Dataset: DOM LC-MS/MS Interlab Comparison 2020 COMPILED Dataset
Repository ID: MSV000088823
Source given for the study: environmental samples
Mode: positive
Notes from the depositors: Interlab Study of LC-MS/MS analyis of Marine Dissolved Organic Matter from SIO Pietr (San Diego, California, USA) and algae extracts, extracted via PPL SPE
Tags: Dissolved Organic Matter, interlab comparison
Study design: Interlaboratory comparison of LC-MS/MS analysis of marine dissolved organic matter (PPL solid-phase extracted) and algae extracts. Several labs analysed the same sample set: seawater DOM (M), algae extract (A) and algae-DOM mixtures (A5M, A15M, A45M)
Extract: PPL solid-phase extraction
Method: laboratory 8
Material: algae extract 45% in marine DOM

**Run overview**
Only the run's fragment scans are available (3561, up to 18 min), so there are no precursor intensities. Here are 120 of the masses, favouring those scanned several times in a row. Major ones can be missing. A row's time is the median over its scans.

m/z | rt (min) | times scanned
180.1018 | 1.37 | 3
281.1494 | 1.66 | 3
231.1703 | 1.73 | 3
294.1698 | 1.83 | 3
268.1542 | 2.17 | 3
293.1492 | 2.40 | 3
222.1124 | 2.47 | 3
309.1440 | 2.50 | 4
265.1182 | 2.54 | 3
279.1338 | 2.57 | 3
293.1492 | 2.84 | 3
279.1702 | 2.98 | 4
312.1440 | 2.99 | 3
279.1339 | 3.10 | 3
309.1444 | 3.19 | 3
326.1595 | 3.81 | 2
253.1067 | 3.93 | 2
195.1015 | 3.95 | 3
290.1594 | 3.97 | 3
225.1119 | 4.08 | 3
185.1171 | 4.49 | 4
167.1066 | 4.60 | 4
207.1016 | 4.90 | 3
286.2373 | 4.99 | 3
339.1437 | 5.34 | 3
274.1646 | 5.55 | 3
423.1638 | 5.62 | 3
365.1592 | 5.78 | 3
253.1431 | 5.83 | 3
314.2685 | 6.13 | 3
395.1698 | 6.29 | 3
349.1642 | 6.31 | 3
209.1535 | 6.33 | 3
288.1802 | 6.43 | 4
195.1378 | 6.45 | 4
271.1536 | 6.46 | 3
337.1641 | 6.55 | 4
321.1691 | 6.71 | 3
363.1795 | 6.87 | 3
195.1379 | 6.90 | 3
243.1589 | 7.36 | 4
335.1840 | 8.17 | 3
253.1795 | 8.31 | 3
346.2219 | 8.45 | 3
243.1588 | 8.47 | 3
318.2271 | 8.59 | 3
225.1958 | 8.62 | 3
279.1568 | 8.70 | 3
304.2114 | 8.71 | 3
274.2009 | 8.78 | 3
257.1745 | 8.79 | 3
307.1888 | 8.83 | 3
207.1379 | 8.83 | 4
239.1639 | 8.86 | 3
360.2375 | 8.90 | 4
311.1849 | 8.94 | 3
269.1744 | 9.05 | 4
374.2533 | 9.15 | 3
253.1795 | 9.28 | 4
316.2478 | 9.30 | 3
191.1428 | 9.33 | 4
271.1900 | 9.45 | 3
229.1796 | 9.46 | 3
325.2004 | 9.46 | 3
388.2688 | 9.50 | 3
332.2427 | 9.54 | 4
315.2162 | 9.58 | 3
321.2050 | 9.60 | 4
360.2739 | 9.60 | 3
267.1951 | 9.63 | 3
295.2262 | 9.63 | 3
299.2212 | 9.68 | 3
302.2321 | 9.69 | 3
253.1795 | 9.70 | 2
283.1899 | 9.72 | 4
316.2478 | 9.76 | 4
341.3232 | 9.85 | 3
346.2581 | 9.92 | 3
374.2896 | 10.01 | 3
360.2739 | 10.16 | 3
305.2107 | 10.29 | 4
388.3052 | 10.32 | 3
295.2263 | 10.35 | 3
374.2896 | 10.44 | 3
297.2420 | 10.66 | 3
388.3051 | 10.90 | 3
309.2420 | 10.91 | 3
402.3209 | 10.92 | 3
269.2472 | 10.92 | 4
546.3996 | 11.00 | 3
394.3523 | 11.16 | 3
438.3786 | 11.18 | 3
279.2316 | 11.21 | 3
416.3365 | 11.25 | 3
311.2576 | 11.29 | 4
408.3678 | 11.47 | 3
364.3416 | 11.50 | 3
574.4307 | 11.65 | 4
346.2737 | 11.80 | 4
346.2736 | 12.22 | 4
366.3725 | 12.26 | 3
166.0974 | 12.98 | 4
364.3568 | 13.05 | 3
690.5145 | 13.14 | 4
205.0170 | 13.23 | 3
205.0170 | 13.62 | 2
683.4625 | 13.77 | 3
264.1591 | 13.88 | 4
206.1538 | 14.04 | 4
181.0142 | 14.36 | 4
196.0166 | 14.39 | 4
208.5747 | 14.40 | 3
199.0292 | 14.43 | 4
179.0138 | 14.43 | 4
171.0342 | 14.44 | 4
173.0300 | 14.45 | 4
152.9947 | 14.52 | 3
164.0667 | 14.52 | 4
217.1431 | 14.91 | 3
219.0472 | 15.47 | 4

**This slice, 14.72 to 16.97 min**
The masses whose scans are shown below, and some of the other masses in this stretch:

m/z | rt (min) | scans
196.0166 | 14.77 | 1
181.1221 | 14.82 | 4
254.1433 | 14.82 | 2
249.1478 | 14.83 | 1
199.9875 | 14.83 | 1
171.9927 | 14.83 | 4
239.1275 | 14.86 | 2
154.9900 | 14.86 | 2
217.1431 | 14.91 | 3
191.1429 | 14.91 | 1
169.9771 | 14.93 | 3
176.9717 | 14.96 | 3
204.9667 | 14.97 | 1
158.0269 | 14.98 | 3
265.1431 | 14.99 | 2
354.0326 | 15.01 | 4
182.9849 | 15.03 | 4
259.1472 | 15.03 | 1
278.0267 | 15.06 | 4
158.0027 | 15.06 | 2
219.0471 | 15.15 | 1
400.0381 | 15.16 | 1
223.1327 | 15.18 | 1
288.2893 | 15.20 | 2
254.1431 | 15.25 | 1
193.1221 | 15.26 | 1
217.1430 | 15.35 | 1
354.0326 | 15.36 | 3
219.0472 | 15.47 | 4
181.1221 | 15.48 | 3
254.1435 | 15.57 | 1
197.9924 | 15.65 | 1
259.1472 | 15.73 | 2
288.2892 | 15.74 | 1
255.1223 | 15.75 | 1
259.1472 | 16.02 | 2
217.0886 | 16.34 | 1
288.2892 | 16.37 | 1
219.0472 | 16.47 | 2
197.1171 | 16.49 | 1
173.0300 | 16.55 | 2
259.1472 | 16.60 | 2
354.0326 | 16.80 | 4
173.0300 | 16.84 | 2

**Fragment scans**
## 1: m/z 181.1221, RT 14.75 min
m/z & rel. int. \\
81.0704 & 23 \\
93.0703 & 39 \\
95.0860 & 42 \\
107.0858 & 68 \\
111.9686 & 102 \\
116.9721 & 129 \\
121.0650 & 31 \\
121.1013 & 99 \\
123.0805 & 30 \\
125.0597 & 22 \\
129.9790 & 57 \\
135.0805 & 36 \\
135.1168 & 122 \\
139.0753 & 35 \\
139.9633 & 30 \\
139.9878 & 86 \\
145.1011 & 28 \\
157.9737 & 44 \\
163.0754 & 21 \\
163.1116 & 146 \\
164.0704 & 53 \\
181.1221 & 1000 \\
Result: Composition C11H17O2+; not identified further. Confidence 1.00.
Fragment ions:
- 81.0704 = C6H9+
- 93.0703 = C7H9+ loss of C4H8O2
- 95.0860 = C7H11+ loss of C4H6O2
- 107.0858 = C8H11+ loss of C3H6O2
- 121.0650 = C8H9O+ loss of C3H8O
- 121.1013 = C9H13+ loss of C2H4O2
- 123.0805 = C8H11O+ loss of C3H6O
- 125.0597 = C7H9O2+ loss of C4H8
- 135.0805 = C9H11O+ loss of C2H6O
- 135.1168 = C10H15+ loss of CH2O2
- 139.0753 = C8H11O2+ loss of C3H6
- 145.1011 = C11H13+ loss of 2 H2O
- 163.1116 = C11H15O+ loss of H2O
- 181.1221 = C11H17O2+ (precursor)
Ranked candidates for C11H16O2 [M+H]+:
- Dihydroactinidiolide, CC1(C)CCCC2(C)OC(=O)C=C12: 0.34
- something else: 0.66

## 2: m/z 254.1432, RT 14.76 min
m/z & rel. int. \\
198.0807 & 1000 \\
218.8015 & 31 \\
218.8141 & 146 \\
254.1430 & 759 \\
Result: [M+H]+ of C11H19N5S, probably Irgarol, CSc1nc(NC2CC2)nc(NC(C)(C)C)n1. Confidence 0.83.
Fragment ions:
- 198.0807 = C7H12N5S+ (piece *Nc1nc(NC2CC2)nc(SC)n1)
- 254.1430 = C11H20N5S+ (precursor)
Ranked candidates for C11H19N5S [M+H]+:
- Irgarol, CSc1nc(NC2CC2)nc(NC(C)(C)C)n1: 0.83
- something else: 0.17

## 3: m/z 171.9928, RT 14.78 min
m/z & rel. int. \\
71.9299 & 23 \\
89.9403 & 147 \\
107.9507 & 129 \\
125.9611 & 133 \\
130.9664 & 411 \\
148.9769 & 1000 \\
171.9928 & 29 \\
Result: Reads as inorganic or metal-containing ion. Confidence 0.80.

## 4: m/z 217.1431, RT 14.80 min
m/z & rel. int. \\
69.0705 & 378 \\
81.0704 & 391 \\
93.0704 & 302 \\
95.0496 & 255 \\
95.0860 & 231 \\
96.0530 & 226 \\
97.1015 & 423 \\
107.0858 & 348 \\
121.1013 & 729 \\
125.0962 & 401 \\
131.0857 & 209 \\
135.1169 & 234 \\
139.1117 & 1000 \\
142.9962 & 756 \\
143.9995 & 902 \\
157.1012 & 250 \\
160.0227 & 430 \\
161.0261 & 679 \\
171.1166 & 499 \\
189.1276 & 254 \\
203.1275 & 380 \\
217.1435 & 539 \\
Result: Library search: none. No formula scored well. Small ions: 139.1117 C9H15O+, 125.0962 C8H13O+, 97.1015 C7H13+, 95.0860 C7H11+, 81.0704 C6H9+.

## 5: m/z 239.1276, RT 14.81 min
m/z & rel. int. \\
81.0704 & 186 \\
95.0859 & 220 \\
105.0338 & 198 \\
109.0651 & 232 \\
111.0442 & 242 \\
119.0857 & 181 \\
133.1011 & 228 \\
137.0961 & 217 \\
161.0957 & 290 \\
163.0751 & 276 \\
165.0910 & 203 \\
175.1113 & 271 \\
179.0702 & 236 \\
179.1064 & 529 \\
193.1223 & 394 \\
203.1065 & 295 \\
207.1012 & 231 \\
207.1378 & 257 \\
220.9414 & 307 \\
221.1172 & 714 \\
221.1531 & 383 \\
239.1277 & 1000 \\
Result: Composition C13H19O4+; not identified further. Confidence 1.00.
Fragment ions:
- 81.0704 = C6H9+
- 95.0859 = C7H11+
- 105.0338 = C7H5O+
- 109.0651 = C7H9O+
- 111.0442 = C6H7O2+
- 119.0857 = C9H11+
- 133.1011 = C10H13+
- 137.0961 = C9H13O+
- 161.0957 = C11H13O+ loss of C2H6O3
- 163.0751 = C10H11O2+ loss of C3H8O2
- 165.0910 = C10H13O2+ loss of C3H6O2
- 175.1113 = C12H15O+ loss of CH2O2 + H2O
- 179.0702 = C10H11O3+ loss of C3H8O
- 179.1064 = C11H15O2+ loss of C2H4O2
- 193.1223 = C12H17O2+ loss of CH2O2
- 203.1065 = C13H15O2+ loss of 2 H2O
- 207.1012 = C12H15O3+ loss of CH4O
- 221.1172 = C13H17O3+ loss of H2O
- 239.1277 = C13H19O4+ (precursor)

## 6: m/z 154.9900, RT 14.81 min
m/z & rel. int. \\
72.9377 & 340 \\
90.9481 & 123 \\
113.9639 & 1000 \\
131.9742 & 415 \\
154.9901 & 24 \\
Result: Reads as inorganic or metal-containing ion. Confidence 0.80.

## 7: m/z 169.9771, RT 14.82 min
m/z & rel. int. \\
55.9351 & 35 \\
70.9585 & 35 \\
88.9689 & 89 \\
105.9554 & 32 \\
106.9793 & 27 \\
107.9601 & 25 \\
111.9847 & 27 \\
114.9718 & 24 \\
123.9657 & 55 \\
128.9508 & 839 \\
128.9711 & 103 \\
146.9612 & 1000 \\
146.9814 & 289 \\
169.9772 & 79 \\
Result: Reads as inorganic or metal-containing ion. Confidence 0.80.

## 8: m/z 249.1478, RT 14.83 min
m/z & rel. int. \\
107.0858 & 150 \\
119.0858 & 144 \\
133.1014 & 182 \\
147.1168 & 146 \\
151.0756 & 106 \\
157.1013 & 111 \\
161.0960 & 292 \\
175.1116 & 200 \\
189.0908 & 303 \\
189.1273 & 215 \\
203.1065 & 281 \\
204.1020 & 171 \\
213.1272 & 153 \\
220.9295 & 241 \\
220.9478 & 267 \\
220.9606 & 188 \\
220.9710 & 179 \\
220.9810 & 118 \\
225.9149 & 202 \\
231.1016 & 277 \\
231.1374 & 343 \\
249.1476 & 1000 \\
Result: Composition C15H21O3+; not identified further. Confidence 0.99.
Fragment ions:
- 107.0858 = C8H11+
- 119.0858 = C9H11+
- 133.1014 = C10H13+
- 147.1168 = C11H15+
- 151.0756 = C9H11O2+ loss of C6H10O
- 157.1013 = C12H13+ loss of C3H8O3
- 161.0960 = C11H13O+ loss of C4H8O2
- 175.1116 = C12H15O+ loss of C3H6O2
- 189.0908 = C12H13O2+ loss of C3H8O
- 189.1273 = C13H17O+ loss of C2H4O2
- 203.1065 = C13H15O2+ loss of C2H6O
- 213.1272 = C15H17O+ loss of 2 H2O
- 231.1374 = C15H19O2+ loss of H2O
- 249.1476 = C15H21O3+ (precursor)

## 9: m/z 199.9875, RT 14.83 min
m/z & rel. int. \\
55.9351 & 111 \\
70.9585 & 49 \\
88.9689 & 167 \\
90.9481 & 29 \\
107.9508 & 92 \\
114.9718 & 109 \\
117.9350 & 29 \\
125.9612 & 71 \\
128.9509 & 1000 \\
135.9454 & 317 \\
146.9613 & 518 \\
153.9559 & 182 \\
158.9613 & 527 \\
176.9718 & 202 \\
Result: Reads as inorganic or metal-containing ion. Confidence 0.80.

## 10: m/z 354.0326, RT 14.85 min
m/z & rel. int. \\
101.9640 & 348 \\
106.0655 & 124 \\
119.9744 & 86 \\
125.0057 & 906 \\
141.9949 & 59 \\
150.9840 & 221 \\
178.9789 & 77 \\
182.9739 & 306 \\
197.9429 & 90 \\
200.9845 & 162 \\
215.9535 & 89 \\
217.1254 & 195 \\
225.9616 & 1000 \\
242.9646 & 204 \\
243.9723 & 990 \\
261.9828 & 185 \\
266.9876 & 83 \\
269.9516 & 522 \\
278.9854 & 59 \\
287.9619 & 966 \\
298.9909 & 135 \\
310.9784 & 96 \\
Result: Reads as inorganic or metal-containing ion. Confidence 0.80.

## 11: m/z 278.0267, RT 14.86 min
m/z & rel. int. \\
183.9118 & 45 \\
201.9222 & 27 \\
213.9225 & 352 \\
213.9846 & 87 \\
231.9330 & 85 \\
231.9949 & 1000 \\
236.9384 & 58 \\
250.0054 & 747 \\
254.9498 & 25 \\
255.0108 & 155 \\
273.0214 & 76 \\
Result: Reads as metal adduct ion. Confidence 0.59.

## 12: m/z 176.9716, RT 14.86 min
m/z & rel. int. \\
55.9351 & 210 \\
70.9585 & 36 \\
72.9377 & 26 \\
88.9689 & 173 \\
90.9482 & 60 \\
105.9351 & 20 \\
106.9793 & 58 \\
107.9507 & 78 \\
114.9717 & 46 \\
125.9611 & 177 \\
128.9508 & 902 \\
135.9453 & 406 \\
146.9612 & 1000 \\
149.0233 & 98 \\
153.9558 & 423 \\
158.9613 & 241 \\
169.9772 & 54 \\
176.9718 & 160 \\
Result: Reads as inorganic or metal-containing ion. Confidence 0.80.

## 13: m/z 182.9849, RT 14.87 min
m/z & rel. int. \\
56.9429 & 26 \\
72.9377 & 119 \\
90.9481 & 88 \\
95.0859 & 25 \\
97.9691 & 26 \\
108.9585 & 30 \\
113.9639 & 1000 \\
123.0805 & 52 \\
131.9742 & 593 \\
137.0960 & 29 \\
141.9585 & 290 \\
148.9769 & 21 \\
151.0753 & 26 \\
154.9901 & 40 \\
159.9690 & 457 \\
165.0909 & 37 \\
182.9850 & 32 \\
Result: Reads as inorganic or metal-containing ion. Confidence 0.80.

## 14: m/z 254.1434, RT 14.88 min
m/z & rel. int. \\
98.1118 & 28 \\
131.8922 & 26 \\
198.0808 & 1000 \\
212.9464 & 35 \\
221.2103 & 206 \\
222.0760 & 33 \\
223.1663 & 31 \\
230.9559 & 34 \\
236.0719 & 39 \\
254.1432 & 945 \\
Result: [M+H]+ of C11H19N5S; a weak lead is Irgarol, CSc1nc(NC2CC2)nc(NC(C)(C)C)n1 or something close to it. Confidence 0.61.
Fragment ions:
- 198.0808 = C7H12N5S+ loss of C4H8
- 254.1432 = C11H20N5S+ (precursor)
Ranked candidates for C11H19N5S [M+H]+:
- Irgarol, CSc1nc(NC2CC2)nc(NC(C)(C)C)n1: 0.34
- something else: 0.66

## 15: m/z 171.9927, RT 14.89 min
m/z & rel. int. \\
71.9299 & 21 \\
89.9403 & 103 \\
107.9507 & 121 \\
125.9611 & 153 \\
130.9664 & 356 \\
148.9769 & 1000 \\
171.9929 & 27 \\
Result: Reads as inorganic or metal-containing ion. Confidence 0.80.

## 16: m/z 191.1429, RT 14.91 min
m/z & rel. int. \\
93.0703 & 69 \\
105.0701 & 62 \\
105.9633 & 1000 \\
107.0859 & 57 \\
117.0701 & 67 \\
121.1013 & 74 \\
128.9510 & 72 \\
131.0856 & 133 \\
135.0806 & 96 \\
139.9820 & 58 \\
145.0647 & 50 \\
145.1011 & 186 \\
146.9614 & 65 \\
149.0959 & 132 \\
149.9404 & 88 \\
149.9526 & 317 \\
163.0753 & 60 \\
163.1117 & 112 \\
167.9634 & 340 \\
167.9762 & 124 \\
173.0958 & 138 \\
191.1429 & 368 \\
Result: Ion formula probably C13H19O+. This spectrum alone may not be enough to confirm it. Some main peaks are unassigned, so the spectrum may be mixed.

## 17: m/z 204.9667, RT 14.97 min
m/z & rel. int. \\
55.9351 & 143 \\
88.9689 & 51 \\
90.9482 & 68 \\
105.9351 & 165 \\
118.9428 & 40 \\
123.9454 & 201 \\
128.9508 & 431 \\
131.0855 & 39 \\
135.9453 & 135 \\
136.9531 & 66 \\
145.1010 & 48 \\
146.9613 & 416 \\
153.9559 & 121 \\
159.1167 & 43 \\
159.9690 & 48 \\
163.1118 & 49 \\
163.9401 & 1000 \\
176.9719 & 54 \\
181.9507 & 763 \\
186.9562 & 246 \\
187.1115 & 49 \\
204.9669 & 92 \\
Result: Reads as inorganic or metal-containing ion. Confidence 0.80.

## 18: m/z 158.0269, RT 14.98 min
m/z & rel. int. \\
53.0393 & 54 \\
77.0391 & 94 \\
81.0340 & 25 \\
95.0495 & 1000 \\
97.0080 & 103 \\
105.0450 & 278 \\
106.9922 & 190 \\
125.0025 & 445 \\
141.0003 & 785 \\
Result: Composition C6H8NO2S+; not identified further. Confidence 1.00. Likely class: Benzene and substituted derivatives.
Fragment ions:
- 53.0393 = C4H5+
- 77.0391 = C6H5+ loss of H3NO2S
- 95.0495 = C6H7O+ loss of HNOS
- 141.0003 = C6H5O2S+ loss of NH3

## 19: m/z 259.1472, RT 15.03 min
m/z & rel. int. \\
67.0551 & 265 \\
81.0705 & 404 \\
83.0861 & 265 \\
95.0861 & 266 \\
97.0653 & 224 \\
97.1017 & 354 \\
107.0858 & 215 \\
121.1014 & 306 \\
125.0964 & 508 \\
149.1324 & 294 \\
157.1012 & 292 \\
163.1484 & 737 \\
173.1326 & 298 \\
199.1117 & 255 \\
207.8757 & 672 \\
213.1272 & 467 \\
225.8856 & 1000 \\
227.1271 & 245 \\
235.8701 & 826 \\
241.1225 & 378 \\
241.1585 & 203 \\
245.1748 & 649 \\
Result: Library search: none. No formula scored well. Small ions: 163.1484 C12H19+, 157.1012 C12H13+, 149.1324 C11H17+, 125.0964 C8H13O+, 121.1014 C9H13+, 107.0858 C8H11+, 97.1017 C7H13+, 97.0653 C6H9O+, 95.0861 C7H11+, 83.0861 C6H11+, 81.0705 C6H9+.

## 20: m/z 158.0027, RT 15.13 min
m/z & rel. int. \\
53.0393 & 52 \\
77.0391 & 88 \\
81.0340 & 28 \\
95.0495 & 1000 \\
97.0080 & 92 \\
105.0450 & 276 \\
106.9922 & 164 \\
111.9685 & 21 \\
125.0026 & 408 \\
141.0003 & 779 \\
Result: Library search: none. No formula scored well. Small ions: 77.0391 C6H5+.

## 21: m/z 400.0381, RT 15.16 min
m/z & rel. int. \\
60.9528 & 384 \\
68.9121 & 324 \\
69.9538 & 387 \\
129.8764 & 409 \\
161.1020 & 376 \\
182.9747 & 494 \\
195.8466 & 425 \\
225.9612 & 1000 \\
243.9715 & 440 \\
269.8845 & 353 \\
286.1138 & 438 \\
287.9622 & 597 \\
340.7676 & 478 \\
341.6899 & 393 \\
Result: Reads as inorganic or metal-containing ion. Confidence 0.80.

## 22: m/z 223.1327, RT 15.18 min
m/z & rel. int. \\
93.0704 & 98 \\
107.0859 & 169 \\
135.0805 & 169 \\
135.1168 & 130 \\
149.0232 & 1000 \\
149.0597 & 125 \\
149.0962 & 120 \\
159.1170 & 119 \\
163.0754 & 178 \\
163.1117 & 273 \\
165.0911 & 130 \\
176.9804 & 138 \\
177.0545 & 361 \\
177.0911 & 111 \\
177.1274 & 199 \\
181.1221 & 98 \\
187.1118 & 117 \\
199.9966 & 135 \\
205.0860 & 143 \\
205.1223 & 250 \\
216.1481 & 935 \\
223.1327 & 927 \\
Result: Composition C13H19O3+; not identified further.

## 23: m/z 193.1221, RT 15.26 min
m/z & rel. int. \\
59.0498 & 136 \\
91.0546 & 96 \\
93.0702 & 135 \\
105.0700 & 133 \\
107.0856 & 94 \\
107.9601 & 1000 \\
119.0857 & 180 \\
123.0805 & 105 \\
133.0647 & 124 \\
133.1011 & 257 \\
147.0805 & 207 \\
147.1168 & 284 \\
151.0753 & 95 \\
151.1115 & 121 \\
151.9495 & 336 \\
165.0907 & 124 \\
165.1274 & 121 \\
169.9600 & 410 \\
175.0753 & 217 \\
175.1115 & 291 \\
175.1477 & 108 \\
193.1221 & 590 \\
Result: Composition C12H17O2+; not identified further. Confidence 0.99.
Fragment ions:
- 59.0498 = C3H7O+
- 91.0546 = C7H7+
- 93.0702 = C7H9+
- 105.0700 = C8H9+ loss of C4H8O2
- 107.0856 = C8H11+ loss of C4H6O2
- 119.0857 = C9H11+ loss of C3H6O2
- 123.0805 = C8H11O+ loss of C4H6O
- 133.0647 = C9H9O+ loss of C3H8O
- 133.1011 = C10H13+ loss of C2H4O2
- 147.0805 = C10H11O+ loss of C2H6O
- 147.1168 = C11H15+ loss of CH2O2
- 151.0753 = C9H11O2+ loss of C3H6
- 151.1115 = C10H15O+ loss of C2H2O
- 165.0907 = C10H13O2+ loss of C2H4
- 165.1274 = C11H17O+ loss of CO
- 175.1115 = C12H15O+ loss of H2O
- 193.1221 = C12H17O2+ (precursor)

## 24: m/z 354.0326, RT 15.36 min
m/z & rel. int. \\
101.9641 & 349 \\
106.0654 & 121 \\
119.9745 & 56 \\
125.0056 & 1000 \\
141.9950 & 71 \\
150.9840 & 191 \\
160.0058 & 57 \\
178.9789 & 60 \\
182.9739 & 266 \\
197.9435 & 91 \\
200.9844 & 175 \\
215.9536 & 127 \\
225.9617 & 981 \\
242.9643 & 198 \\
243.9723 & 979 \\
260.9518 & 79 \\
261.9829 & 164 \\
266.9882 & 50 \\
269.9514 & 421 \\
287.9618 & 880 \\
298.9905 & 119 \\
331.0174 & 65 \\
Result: Reads as inorganic or metal-containing ion. Confidence 0.80.

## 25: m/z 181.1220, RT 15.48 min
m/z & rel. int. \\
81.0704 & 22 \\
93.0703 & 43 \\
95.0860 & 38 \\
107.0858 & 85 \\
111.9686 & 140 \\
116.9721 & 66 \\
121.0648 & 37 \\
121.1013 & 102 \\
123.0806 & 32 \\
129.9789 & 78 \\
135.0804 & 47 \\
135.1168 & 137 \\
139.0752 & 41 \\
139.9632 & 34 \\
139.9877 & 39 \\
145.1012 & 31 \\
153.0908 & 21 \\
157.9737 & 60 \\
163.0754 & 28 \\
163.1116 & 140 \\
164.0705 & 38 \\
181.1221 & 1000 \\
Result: Composition C11H17O2+; not identified further. Confidence 1.00.
Fragment ions:
- 81.0704 = C6H9+
- 93.0703 = C7H9+ loss of C4H8O2
- 95.0860 = C7H11+ loss of C4H6O2
- 107.0858 = C8H11+ loss of C3H6O2
- 121.0648 = C8H9O+ loss of C3H8O
- 121.1013 = C9H13+ loss of C2H4O2
- 123.0806 = C8H11O+ loss of C3H6O
- 135.0804 = C9H11O+ loss of C2H6O
- 135.1168 = C10H15+ loss of CH2O2
- 139.0752 = C8H11O2+ loss of C3H6
- 145.1012 = C11H13+ loss of 2 H2O
- 153.0908 = C9H13O2+ loss of C2H4
- 163.1116 = C11H15O+ loss of H2O
- 181.1221 = C11H17O2+ (precursor)
Ranked candidates for C11H16O2 [M+H]+:
- Dihydroactinidiolide, CC1(C)CCCC2(C)OC(=O)C=C12: 0.35
- something else: 0.65

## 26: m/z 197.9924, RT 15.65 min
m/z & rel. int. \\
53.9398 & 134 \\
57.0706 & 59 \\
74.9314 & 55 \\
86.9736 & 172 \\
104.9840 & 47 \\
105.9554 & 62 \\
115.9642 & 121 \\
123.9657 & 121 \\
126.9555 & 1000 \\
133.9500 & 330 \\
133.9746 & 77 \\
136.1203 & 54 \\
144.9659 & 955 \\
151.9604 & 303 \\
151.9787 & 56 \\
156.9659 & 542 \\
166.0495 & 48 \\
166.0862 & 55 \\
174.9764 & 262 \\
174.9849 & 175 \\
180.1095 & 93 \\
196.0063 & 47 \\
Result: Reads as inorganic or metal-containing ion. Confidence 0.80.

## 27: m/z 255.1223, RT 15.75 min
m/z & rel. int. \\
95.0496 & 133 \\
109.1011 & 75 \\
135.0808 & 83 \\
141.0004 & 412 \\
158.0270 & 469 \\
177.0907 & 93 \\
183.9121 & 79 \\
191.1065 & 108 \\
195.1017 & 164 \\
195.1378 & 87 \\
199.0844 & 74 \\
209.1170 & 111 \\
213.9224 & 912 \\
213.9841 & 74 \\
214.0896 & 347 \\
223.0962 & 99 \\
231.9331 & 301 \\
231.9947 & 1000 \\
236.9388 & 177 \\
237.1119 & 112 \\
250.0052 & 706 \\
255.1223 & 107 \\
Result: Ion formula probably C13H19O5+. This spectrum alone may not be enough to confirm it. Some main peaks are unassigned, so the spectrum may be mixed.

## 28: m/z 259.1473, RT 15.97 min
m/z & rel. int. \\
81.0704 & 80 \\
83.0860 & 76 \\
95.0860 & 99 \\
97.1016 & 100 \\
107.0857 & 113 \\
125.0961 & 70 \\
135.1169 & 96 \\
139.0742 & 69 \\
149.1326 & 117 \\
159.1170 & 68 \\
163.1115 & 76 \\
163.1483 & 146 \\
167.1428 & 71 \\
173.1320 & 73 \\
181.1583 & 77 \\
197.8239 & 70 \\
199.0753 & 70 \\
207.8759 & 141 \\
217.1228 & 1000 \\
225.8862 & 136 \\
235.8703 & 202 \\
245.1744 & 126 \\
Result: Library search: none. No formula scored well. Small ions: 167.1428 C11H19O+, 163.1483 C12H19+, 159.1170 C12H15+, 149.1326 C11H17+, 135.1169 C10H15+, 125.0961 C8H13O+, 107.0857 C8H11+, 97.1016 C7H13+, 95.0860 C7H11+, 83.0860 C6H11+, 81.0704 C6H9+.

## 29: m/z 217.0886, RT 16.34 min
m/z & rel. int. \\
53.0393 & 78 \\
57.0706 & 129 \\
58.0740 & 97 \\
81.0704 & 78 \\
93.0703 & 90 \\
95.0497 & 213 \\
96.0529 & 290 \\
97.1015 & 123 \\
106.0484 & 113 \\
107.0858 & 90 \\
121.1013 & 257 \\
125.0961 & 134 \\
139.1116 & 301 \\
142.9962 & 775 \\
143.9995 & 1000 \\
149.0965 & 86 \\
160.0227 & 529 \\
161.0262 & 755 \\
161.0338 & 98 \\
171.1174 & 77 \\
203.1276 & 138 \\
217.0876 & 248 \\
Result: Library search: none. No formula scored well. Losses from the precursor: C4H8 to 161.0262. Small ions: 139.1116 C9H15O+, 125.0961 C8H13O+, 121.1013 C9H13+, 107.0858 C8H11+, 97.1015 C7H13+, 95.0497 C6H7O+, 93.0703 C7H9+, 81.0704 C6H9+.

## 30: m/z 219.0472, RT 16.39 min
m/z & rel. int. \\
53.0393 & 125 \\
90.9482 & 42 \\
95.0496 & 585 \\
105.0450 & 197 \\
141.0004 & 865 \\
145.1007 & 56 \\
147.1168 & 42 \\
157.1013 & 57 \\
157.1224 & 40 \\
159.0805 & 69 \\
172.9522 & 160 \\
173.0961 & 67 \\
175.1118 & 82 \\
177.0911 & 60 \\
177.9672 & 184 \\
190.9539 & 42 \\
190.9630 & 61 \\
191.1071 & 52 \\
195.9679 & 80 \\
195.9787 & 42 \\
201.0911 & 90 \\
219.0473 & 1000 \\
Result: Tentatively Diphenylsulfone, O=S(=O)(c1ccccc1)c1ccccc1 (C12H10O2S, [M+H]+). Confidence 0.66.
Fragment ions:
- 53.0393 = C4H5+
- 95.0496 = C6H7O+
- 141.0004 = C6H5O2S+ loss of C6H6
- 159.0805 = C11H11O+ loss of COS
- 219.0473 = C12H11O2S+ (precursor)
Ranked candidates for C12H10O2S [M+H]+:
- Diphenylsulfone, O=S(=O)(c1ccccc1)c1ccccc1: 0.66
- something else: 0.34

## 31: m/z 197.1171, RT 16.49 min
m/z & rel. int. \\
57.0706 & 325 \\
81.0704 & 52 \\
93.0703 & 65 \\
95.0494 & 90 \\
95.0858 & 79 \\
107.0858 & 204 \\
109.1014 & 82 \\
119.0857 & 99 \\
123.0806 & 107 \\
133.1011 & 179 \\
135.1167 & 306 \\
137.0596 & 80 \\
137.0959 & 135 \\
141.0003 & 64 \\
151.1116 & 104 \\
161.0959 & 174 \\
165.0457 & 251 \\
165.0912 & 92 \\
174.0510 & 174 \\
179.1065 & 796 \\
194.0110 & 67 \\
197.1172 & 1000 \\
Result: [M+H]+ of C11H16O3, probably Loliolide, CC1(C)CC(O)CC2(C)OC(=O)C=C12. Confidence 0.80.
Fragment ions:
- 57.0706 = C4H9+
- 81.0704 = C6H9+
- 93.0703 = C7H9+
- 95.0494 = C6H7O+
- 95.0858 = C7H11+
- 107.0858 = C8H11+ loss of C3H6O3
- 109.1014 = C8H13+ loss of C3H4O3
- 119.0857 = C9H11+ loss of C2H6O3
- 123.0806 = C8H11O+ loss of C3H6O2
- 133.1011 = C10H13+ loss of CH2O2 + H2O
- 135.1167 = C10H15+ loss of CH2O3
- 137.0596 = C8H9O2+ loss of C3H8O
- 137.0959 = C9H13O+ loss of C2H4O2
- 151.1116 = C10H15O+ loss of CH2O2
- 161.0959 = C11H13O+ loss of 2 H2O
- 165.0912 = C10H13O2+ loss of CH4O
- 179.1065 = C11H15O2+ loss of H2O
- 197.1172 = C11H17O3+ (precursor)
Ranked candidates for C11H16O3 [M+H]+:
- Loliolide, CC1(C)CC(O)CC2(C)OC(=O)C=C12: 0.80
- something else: 0.20

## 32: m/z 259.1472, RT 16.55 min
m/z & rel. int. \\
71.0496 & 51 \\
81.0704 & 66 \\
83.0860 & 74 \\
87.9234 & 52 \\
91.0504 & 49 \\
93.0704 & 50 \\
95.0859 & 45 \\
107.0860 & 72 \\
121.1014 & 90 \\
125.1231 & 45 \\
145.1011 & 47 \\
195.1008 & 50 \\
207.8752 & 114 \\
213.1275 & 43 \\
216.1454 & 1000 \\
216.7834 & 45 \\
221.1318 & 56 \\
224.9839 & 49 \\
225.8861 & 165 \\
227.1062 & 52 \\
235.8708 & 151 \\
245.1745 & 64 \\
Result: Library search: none. No formula scored well. Small ions: 121.1014 C9H13+, 107.0860 C8H11+, 83.0860 C6H11+, 81.0704 C6H9+, 71.0496 C4H7O+.

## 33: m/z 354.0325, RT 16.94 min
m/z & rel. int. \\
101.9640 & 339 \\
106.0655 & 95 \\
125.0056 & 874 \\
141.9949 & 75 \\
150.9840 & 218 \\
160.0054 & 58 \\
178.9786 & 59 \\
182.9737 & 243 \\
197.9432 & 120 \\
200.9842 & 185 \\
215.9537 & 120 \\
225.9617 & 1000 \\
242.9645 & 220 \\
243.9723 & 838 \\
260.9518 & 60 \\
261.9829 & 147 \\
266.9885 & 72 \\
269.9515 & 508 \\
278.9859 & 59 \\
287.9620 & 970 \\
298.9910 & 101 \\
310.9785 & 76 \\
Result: Reads as inorganic or metal-containing ion. Confidence 0.80.

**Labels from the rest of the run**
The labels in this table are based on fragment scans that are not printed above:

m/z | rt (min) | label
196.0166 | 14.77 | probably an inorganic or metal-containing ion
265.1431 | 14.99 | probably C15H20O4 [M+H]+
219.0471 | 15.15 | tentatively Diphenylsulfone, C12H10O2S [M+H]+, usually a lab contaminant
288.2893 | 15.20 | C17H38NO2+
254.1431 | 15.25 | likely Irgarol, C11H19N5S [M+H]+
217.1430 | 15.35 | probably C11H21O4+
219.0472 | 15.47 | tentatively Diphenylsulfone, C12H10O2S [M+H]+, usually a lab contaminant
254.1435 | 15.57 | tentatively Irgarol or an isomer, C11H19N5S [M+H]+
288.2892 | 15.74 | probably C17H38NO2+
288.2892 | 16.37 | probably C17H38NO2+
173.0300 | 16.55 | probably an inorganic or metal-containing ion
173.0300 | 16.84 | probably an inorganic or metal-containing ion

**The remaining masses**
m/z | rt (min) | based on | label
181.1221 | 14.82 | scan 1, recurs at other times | C11H17O2+ (perhaps background, or a peak's tail)
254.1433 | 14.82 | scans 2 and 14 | likely Irgarol, C11H19N5S [M+H]+
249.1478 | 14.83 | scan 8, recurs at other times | C15H21O3+ (perhaps background, or a peak's tail)
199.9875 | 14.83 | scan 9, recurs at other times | probably an inorganic or metal-containing ion (perhaps background, or a peak's tail)
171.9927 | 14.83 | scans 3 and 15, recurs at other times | probably an inorganic or metal-containing ion (perhaps background, or a peak's tail)
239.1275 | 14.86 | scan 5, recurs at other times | C13H19O4+ (perhaps background, or a peak's tail)
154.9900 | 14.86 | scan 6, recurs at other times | probably an inorganic or metal-containing ion (perhaps background, or a peak's tail)
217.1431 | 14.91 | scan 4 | unassigned
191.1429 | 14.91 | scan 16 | tentatively C13H19O+ (the spectrum may be mixed)
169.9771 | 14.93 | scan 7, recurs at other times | probably an inorganic or metal-containing ion (perhaps background, or a peak's tail)
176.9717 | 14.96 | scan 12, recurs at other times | probably an inorganic or metal-containing ion (perhaps background, or a peak's tail)
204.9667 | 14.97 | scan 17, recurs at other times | probably an inorganic or metal-containing ion (perhaps background, or a peak's tail)
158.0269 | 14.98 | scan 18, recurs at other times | C6H8NO2S+ (perhaps background, or a peak's tail)
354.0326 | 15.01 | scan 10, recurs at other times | probably an inorganic or metal-containing ion (perhaps background, or a peak's tail)
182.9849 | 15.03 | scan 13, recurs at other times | probably an inorganic or metal-containing ion (perhaps background, or a peak's tail)
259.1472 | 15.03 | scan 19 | unassigned
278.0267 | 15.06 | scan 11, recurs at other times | probably a metal adduct ion (perhaps background, or a peak's tail)
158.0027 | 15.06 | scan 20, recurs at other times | unassigned (perhaps background, or a peak's tail)
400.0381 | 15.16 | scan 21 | probably an inorganic or metal-containing ion
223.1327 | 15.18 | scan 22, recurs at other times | probably C13H19O3+ (perhaps background, or a peak's tail)
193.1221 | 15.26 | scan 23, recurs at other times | C12H17O2+ (perhaps background, or a peak's tail)
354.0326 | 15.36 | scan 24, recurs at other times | probably an inorganic or metal-containing ion (perhaps background, or a peak's tail)
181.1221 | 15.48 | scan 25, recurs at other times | C11H17O2+ (perhaps background, or a peak's tail)
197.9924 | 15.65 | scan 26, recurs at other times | probably an inorganic or metal-containing ion (perhaps background, or a peak's tail)
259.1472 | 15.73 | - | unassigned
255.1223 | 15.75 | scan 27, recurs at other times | tentatively C13H19O5+ (the spectrum may be mixed) (perhaps background, or a peak's tail)
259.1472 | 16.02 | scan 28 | unassigned
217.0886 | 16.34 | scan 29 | unassigned
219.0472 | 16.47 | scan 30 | tentatively Diphenylsulfone, C12H10O2S [M+H]+, usually a lab contaminant
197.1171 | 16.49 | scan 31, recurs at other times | likely Loliolide, C11H16O3 [M+H]+ (perhaps background, or a peak's tail)
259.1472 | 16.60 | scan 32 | unassigned
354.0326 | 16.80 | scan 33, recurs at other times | probably an inorganic or metal-containing ion (perhaps background, or a peak's tail)